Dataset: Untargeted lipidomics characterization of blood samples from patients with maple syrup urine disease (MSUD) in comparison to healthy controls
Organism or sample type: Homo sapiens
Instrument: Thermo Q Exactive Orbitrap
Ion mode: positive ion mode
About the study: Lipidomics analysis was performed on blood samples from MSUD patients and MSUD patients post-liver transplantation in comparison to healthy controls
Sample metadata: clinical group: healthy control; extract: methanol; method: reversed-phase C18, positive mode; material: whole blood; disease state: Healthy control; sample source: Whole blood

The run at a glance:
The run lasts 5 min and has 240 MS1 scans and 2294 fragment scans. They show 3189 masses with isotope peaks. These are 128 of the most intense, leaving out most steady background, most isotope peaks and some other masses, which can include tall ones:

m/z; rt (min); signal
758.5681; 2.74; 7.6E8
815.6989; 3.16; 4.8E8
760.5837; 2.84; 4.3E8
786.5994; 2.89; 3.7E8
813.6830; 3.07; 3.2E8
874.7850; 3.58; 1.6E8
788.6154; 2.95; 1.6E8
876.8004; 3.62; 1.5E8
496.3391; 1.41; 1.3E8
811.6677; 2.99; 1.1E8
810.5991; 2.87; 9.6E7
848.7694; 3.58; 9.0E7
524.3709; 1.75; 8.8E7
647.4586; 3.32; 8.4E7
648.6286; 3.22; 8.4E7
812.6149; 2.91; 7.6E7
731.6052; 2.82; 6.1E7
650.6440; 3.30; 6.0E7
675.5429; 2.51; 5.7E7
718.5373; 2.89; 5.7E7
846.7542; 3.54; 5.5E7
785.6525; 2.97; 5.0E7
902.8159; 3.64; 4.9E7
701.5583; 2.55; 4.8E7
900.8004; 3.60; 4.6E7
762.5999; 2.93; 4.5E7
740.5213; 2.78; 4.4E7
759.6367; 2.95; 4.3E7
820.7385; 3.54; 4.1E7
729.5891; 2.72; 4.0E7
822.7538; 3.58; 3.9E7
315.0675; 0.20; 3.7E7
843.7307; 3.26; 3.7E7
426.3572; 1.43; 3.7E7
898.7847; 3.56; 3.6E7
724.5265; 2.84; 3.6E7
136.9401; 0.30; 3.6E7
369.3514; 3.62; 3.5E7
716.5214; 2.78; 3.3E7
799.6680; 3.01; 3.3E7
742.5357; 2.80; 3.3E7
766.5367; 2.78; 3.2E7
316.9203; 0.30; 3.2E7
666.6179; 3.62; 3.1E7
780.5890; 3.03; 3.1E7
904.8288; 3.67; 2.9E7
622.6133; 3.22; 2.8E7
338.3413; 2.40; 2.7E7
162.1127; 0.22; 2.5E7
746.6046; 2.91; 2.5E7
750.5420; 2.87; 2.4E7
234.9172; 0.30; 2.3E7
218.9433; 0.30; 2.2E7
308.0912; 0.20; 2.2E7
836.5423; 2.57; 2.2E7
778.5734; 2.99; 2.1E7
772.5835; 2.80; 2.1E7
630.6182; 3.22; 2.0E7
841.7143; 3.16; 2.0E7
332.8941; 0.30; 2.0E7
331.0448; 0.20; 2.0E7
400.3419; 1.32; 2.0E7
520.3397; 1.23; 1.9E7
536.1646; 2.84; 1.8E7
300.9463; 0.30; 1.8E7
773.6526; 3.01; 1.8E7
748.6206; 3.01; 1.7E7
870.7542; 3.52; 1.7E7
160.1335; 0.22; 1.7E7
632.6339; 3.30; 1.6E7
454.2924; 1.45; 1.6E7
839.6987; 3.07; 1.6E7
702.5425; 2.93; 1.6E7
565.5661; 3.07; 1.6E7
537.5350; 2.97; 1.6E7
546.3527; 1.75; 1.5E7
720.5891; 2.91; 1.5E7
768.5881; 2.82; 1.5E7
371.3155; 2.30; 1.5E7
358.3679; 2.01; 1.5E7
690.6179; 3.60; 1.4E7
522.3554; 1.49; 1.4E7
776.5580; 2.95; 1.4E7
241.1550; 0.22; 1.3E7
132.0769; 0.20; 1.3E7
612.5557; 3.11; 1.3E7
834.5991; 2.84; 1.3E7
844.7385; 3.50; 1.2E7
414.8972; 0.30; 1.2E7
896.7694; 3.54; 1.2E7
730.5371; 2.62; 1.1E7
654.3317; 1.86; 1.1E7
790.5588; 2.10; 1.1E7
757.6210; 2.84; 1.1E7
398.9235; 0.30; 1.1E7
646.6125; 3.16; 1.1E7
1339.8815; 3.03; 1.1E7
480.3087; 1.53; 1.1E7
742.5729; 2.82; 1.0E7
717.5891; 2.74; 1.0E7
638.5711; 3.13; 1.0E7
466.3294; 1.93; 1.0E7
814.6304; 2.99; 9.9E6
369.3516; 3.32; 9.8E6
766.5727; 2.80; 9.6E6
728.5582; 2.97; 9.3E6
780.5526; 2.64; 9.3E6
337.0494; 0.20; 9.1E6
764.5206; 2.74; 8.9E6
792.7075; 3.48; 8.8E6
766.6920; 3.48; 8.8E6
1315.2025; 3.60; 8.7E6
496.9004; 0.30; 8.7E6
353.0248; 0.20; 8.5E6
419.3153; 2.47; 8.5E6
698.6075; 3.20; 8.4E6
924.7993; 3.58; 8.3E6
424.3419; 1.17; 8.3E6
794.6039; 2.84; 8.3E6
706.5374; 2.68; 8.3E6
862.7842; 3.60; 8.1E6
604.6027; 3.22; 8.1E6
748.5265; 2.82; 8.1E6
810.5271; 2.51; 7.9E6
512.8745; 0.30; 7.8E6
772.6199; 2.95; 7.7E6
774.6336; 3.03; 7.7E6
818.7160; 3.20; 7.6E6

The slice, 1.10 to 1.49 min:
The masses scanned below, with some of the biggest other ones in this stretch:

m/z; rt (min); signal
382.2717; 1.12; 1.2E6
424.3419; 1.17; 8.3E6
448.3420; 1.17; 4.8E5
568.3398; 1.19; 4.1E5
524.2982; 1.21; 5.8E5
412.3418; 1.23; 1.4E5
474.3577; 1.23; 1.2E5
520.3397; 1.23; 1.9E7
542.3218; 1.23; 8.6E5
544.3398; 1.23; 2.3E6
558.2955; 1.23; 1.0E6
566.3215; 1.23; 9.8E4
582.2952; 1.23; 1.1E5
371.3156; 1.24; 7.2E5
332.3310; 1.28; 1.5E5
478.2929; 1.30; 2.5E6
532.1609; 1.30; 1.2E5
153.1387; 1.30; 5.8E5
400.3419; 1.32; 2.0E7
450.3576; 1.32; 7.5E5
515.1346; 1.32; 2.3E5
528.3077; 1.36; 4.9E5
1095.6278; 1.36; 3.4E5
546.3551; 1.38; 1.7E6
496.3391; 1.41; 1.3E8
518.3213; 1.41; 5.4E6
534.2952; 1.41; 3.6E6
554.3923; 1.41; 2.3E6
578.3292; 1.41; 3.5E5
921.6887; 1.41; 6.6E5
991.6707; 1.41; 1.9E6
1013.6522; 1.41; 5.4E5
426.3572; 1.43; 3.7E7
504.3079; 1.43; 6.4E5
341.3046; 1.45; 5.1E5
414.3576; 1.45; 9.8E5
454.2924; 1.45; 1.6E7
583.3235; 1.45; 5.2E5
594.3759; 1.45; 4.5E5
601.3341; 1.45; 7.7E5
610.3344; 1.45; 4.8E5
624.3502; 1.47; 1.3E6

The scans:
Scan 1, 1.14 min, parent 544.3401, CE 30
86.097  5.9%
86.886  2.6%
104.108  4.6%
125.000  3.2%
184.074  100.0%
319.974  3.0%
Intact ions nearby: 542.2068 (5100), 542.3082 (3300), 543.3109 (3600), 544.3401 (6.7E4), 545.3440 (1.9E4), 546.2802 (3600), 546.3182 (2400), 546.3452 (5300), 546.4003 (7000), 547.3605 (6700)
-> LPC 20:4, C28H50NO7P, [M+H]+; lysophosphatidylcholine by its class-specific fragments. The chain is known only by its carbons and double bonds.

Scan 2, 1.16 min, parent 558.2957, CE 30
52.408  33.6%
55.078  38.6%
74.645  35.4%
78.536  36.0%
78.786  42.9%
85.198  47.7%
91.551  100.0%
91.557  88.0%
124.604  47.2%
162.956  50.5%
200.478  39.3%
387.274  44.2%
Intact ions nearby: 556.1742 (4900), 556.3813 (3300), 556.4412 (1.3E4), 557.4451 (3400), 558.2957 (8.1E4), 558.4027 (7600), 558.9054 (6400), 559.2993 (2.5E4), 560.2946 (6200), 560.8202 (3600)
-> Ion formula C26H50KNO7P+; adduct and structure open. This ion alone may not settle the call. Much of the strong signal is not assigned to this ion.

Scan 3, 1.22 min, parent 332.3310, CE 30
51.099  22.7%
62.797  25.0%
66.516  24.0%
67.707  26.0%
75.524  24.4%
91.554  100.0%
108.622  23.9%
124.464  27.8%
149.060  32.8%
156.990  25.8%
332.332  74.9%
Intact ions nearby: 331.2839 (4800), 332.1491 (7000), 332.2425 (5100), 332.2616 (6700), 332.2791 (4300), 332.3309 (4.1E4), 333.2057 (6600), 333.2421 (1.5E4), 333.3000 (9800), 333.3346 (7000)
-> Ion formula C23H42N+; adduct and structure open. A better scan would help confirm this. Much of the strong signal is not assigned to this ion.

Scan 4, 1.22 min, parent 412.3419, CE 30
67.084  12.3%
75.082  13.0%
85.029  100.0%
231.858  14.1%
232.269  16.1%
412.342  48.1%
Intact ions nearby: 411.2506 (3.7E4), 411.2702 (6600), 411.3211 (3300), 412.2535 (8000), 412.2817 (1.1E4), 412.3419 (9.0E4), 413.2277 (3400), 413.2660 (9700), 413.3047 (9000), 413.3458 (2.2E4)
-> Best ion formula, uncertain: C24H46NO4+. Confidence 0.81.

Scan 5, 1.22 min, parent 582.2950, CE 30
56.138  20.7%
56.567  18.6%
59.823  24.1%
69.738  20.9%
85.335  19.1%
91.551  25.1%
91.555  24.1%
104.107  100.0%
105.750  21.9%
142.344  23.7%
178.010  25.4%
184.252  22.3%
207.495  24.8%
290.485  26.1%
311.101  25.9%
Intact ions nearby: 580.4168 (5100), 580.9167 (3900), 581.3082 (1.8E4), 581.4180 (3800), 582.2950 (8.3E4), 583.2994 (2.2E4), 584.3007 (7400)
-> Elutes with scan 1, and together they fit one molecule, C28H50NO7P, as [M+H]+ there and [M+K]+ here. The ion is then C28H50KNO7P+.

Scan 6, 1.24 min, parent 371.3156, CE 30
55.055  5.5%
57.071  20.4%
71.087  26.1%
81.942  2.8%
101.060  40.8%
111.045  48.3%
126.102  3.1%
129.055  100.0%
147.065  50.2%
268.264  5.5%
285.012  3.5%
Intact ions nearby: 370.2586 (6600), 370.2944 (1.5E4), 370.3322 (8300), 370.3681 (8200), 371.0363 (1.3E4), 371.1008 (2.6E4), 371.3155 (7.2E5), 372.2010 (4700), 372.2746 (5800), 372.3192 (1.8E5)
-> Neutral formula C22H42O4 ([M+H]+); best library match Di(2-ethylhexyl) adipate, SMILES CCCCC(CC)COC(=O)CCCCC(=O)OCC(CC)CCCC.

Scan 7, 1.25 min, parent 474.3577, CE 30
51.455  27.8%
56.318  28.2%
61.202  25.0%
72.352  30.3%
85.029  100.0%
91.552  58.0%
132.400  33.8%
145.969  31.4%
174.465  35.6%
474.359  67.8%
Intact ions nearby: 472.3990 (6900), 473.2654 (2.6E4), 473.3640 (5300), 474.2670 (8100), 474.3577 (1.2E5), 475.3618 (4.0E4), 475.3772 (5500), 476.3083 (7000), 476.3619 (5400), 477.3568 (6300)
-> Best ion formula, uncertain: C29H48NO4+. A better scan would help confirm this. Much of the strong signal is not assigned to this ion.

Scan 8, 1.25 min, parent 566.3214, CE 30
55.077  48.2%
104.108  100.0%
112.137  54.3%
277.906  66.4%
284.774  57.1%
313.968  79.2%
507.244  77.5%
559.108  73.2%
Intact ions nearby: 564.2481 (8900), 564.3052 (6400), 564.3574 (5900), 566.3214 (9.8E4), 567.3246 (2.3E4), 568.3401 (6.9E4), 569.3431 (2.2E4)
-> Elutes with scan 1, and the two masses fit one molecule, C28H50NO7P, as [M+H]+ there and [M+Na]+ here. The ion is then C28H50NNaO7P+.

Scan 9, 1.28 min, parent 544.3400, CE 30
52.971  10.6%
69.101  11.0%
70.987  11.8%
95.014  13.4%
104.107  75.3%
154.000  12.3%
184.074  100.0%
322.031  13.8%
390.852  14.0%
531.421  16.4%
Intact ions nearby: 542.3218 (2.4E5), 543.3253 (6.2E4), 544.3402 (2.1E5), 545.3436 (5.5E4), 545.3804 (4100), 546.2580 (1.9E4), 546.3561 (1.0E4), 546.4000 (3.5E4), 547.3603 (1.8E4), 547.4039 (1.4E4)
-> Fragments are those of a lysophosphatidylcholine. Mass fits LPC 20:4, C28H50NO7P, as [M+H]+.

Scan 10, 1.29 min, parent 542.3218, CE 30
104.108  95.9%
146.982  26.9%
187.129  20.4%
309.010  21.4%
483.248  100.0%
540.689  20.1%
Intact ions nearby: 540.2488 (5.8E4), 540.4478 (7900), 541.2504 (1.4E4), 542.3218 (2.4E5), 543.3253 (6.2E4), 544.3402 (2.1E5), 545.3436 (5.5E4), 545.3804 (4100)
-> Elutes with scan 2, and the two masses fit one molecule, C26H50NO7P, as [M+K]+ there and [M+Na]+ here. That would make the ion C26H50NNaO7P+.

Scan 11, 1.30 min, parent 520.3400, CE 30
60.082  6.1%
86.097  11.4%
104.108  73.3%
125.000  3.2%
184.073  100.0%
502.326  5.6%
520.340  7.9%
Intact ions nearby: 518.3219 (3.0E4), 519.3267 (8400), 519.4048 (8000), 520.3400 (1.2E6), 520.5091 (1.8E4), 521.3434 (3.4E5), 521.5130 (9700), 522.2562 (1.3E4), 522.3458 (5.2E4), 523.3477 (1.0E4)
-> Elutes with scan 2, and the two masses fit one molecule, C26H50NO7P, as [M+K]+ there and [M+H]+ here. Assigned ions: 184.073 C5H15NO4P+, 104.108 C5H14NO+, 86.097 C5H12N+, 60.082 C3H10N+. Fragments are those of a lysophosphatidylcholine. Mass fits LPC 18:2, C26H50NO7P, as [M+H]+. The chain is known only by its carbons and double bonds.

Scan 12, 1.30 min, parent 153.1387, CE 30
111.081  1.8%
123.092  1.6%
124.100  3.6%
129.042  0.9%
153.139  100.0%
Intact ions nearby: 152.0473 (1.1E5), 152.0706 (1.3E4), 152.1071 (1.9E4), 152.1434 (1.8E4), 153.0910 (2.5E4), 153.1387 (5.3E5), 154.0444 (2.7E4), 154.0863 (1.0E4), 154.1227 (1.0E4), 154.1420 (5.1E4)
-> Ion formula C9H17N2+; adduct and structure open. Confidence 0.99.

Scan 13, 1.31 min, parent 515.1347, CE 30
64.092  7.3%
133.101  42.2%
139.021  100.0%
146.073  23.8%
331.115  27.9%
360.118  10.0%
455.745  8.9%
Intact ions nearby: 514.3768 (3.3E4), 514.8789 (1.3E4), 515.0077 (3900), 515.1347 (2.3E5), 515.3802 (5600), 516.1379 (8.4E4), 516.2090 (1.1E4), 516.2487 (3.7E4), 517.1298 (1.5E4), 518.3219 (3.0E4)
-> Tentatively Cc1ccc(S(=O)(=O)C(C)(C)C(=O)c2ccc(Sc3ccc(C(=O)c4ccccc4)cc3)cc2)cc1 (C30H26O4S2, [M+H]+). Confidence 0.68.
Possible structures for C30H26O4S2 [M+H]+ (probability): Cc1ccc(S(=O)(=O)C(C)(C)C(=O)c2ccc(Sc3ccc(C(=O)c4ccccc4)cc3)cc2)cc1: 0.68 | Cc1ccc(S(=O)(=O)C(c2ccc(Sc3ccc(C(=O)c4ccccc4)cc3)cc2)C(C)C=O)cc1: 0.03 | none of these: 0.29

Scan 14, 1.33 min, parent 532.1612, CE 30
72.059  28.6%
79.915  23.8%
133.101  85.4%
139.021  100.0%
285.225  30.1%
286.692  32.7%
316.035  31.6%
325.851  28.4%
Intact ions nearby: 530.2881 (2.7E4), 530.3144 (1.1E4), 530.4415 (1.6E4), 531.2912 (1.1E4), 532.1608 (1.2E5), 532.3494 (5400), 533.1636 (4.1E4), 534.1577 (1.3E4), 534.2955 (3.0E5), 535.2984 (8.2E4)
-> Comes out with scan 13, and the two masses fit one molecule, C30H26O4S2, as [M+H]+ there and [M+NH4]+ here. That would make the ion C30H30NO4S2+.

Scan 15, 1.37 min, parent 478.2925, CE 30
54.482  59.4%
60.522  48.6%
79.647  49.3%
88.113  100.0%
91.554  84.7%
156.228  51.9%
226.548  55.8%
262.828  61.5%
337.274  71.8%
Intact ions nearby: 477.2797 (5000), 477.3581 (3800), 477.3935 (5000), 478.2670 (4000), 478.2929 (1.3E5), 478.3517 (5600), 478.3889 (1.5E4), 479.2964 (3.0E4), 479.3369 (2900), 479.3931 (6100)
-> Losses from the precursor: C2H8NO4P to 337.274. Likely the lipid LPE 18:2 (C23H44NO7P, [M+H]+). Much of the strong signal is not assigned to this ion.

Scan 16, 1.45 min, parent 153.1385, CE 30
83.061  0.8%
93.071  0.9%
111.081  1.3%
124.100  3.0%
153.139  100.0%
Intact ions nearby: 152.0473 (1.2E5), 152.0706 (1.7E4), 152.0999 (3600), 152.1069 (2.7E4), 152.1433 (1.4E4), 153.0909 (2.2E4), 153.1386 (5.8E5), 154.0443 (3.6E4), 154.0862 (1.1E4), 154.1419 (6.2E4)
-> Assigned product ions: 93.071 C7H9+, 83.061 C4H7N2+. Ion formula C9H17N2+; adduct and structure open. Confidence 0.95.

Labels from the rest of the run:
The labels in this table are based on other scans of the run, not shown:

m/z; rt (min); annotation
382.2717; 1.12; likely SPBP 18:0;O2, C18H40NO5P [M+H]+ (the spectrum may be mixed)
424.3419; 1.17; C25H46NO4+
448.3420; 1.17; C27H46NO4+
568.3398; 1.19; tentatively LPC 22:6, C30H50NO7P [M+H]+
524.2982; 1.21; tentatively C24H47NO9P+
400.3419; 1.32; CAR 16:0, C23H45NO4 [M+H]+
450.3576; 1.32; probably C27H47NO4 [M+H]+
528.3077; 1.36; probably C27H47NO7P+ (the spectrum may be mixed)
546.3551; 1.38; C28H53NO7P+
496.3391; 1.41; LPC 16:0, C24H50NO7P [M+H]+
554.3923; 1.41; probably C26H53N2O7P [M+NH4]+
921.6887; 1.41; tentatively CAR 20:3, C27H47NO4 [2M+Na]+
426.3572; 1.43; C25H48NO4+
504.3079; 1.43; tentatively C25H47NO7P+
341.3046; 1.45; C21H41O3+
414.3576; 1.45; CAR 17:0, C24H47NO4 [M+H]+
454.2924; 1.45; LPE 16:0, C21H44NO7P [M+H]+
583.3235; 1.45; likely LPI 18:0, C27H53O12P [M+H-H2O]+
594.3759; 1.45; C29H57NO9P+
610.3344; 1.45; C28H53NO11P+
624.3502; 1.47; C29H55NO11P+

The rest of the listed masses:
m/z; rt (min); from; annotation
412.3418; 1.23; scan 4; tentatively C24H46NO4+
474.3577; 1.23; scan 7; tentatively C29H48NO4+ (the spectrum may be mixed)
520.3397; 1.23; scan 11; LPC 18:2, C26H50NO7P [M+H]+
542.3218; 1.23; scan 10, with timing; probably [M+Na]+ of the molecule that gives 520.3397 (LPC 18:2)
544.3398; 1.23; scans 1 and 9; LPC 20:4, C28H50NO7P [M+H]+
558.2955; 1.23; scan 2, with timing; probably [M+K]+ of the molecule that gives 520.3397 (LPC 18:2)
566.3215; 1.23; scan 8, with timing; probably [M+Na]+ of the molecule that gives 544.3398 (LPC 20:4)
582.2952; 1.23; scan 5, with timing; probably [M+K]+ of the molecule that gives 544.3398 (LPC 20:4)
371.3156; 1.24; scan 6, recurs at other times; putatively Di(2-ethylhexyl) adipate, C22H42O4 [M+H]+, usually a lab contaminant (perhaps background, or a peak's tail)
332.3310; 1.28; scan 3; probably C23H42N+ (the spectrum may be mixed)
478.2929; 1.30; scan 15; likely LPE 18:2, C23H44NO7P [M+H]+ (the spectrum may be mixed)
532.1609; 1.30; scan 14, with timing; probably [M+NH4]+ of the molecule that gives 515.1346 (C30H26O4S2)
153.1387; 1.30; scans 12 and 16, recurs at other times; C9H17N2+ (perhaps background, or a peak's tail)
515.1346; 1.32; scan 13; tentatively Cc1ccc(S(=O)(=O)C(C)(C)C(=O)c2ccc(Sc3ccc(C(=O)c4ccccc4)cc3)cc2)cc1, C30H26O4S2 [M+H]+
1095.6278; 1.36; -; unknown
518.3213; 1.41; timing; probably [M+Na]+ of the molecule that gives 496.3391 (LPC 16:0)
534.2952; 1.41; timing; probably [M+K]+ of the molecule that gives 496.3391 (LPC 16:0)
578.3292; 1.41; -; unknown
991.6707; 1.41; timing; probably [2M+H]+ of the molecule that gives 496.3391 (LPC 16:0)
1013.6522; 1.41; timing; probably [2M+Na]+ of the molecule that gives 496.3391 (LPC 16:0)
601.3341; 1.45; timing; probably [M+H]+ of the molecule that gives 583.3235 (likely LPI 18:0)

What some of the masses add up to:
- At 1.23 min, 3 masses probably come from one molecule, LPC 18:2 (C26H50NO7P): 520.3397 [M+H]+, 542.3218 [M+Na]+ and 558.2955 [M+K]+.
- At 1.23 min, 3 masses probably come from one molecule, LPC 20:4 (C28H50NO7P): 544.3398 [M+H]+, 566.3215 [M+Na]+ and 582.2952 [M+K]+.
- At 1.32 min, 2 masses probably come from one molecule, tentatively Cc1ccc(S(=O)(=O)C(C)(C)C(=O)c2ccc(Sc3ccc(C(=O)c4ccccc4)cc3)cc2)cc1 (C30H26O4S2): 515.1346 [M+H]+ and 532.1609 [M+NH4]+.
- At 1.41 min, 5 masses probably come from one molecule, LPC 16:0 (C24H50NO7P): 496.3391 [M+H]+, 518.3213 [M+Na]+, 534.2952 [M+K]+, 991.6707 [2M+H]+ and 1013.6522 [2M+Na]+.
- At 1.45 min, 2 masses probably come from one molecule, likely LPI 18:0 (C27H53O12P): 583.3235 [M+H-H2O]+ and 601.3341 [M+H]+.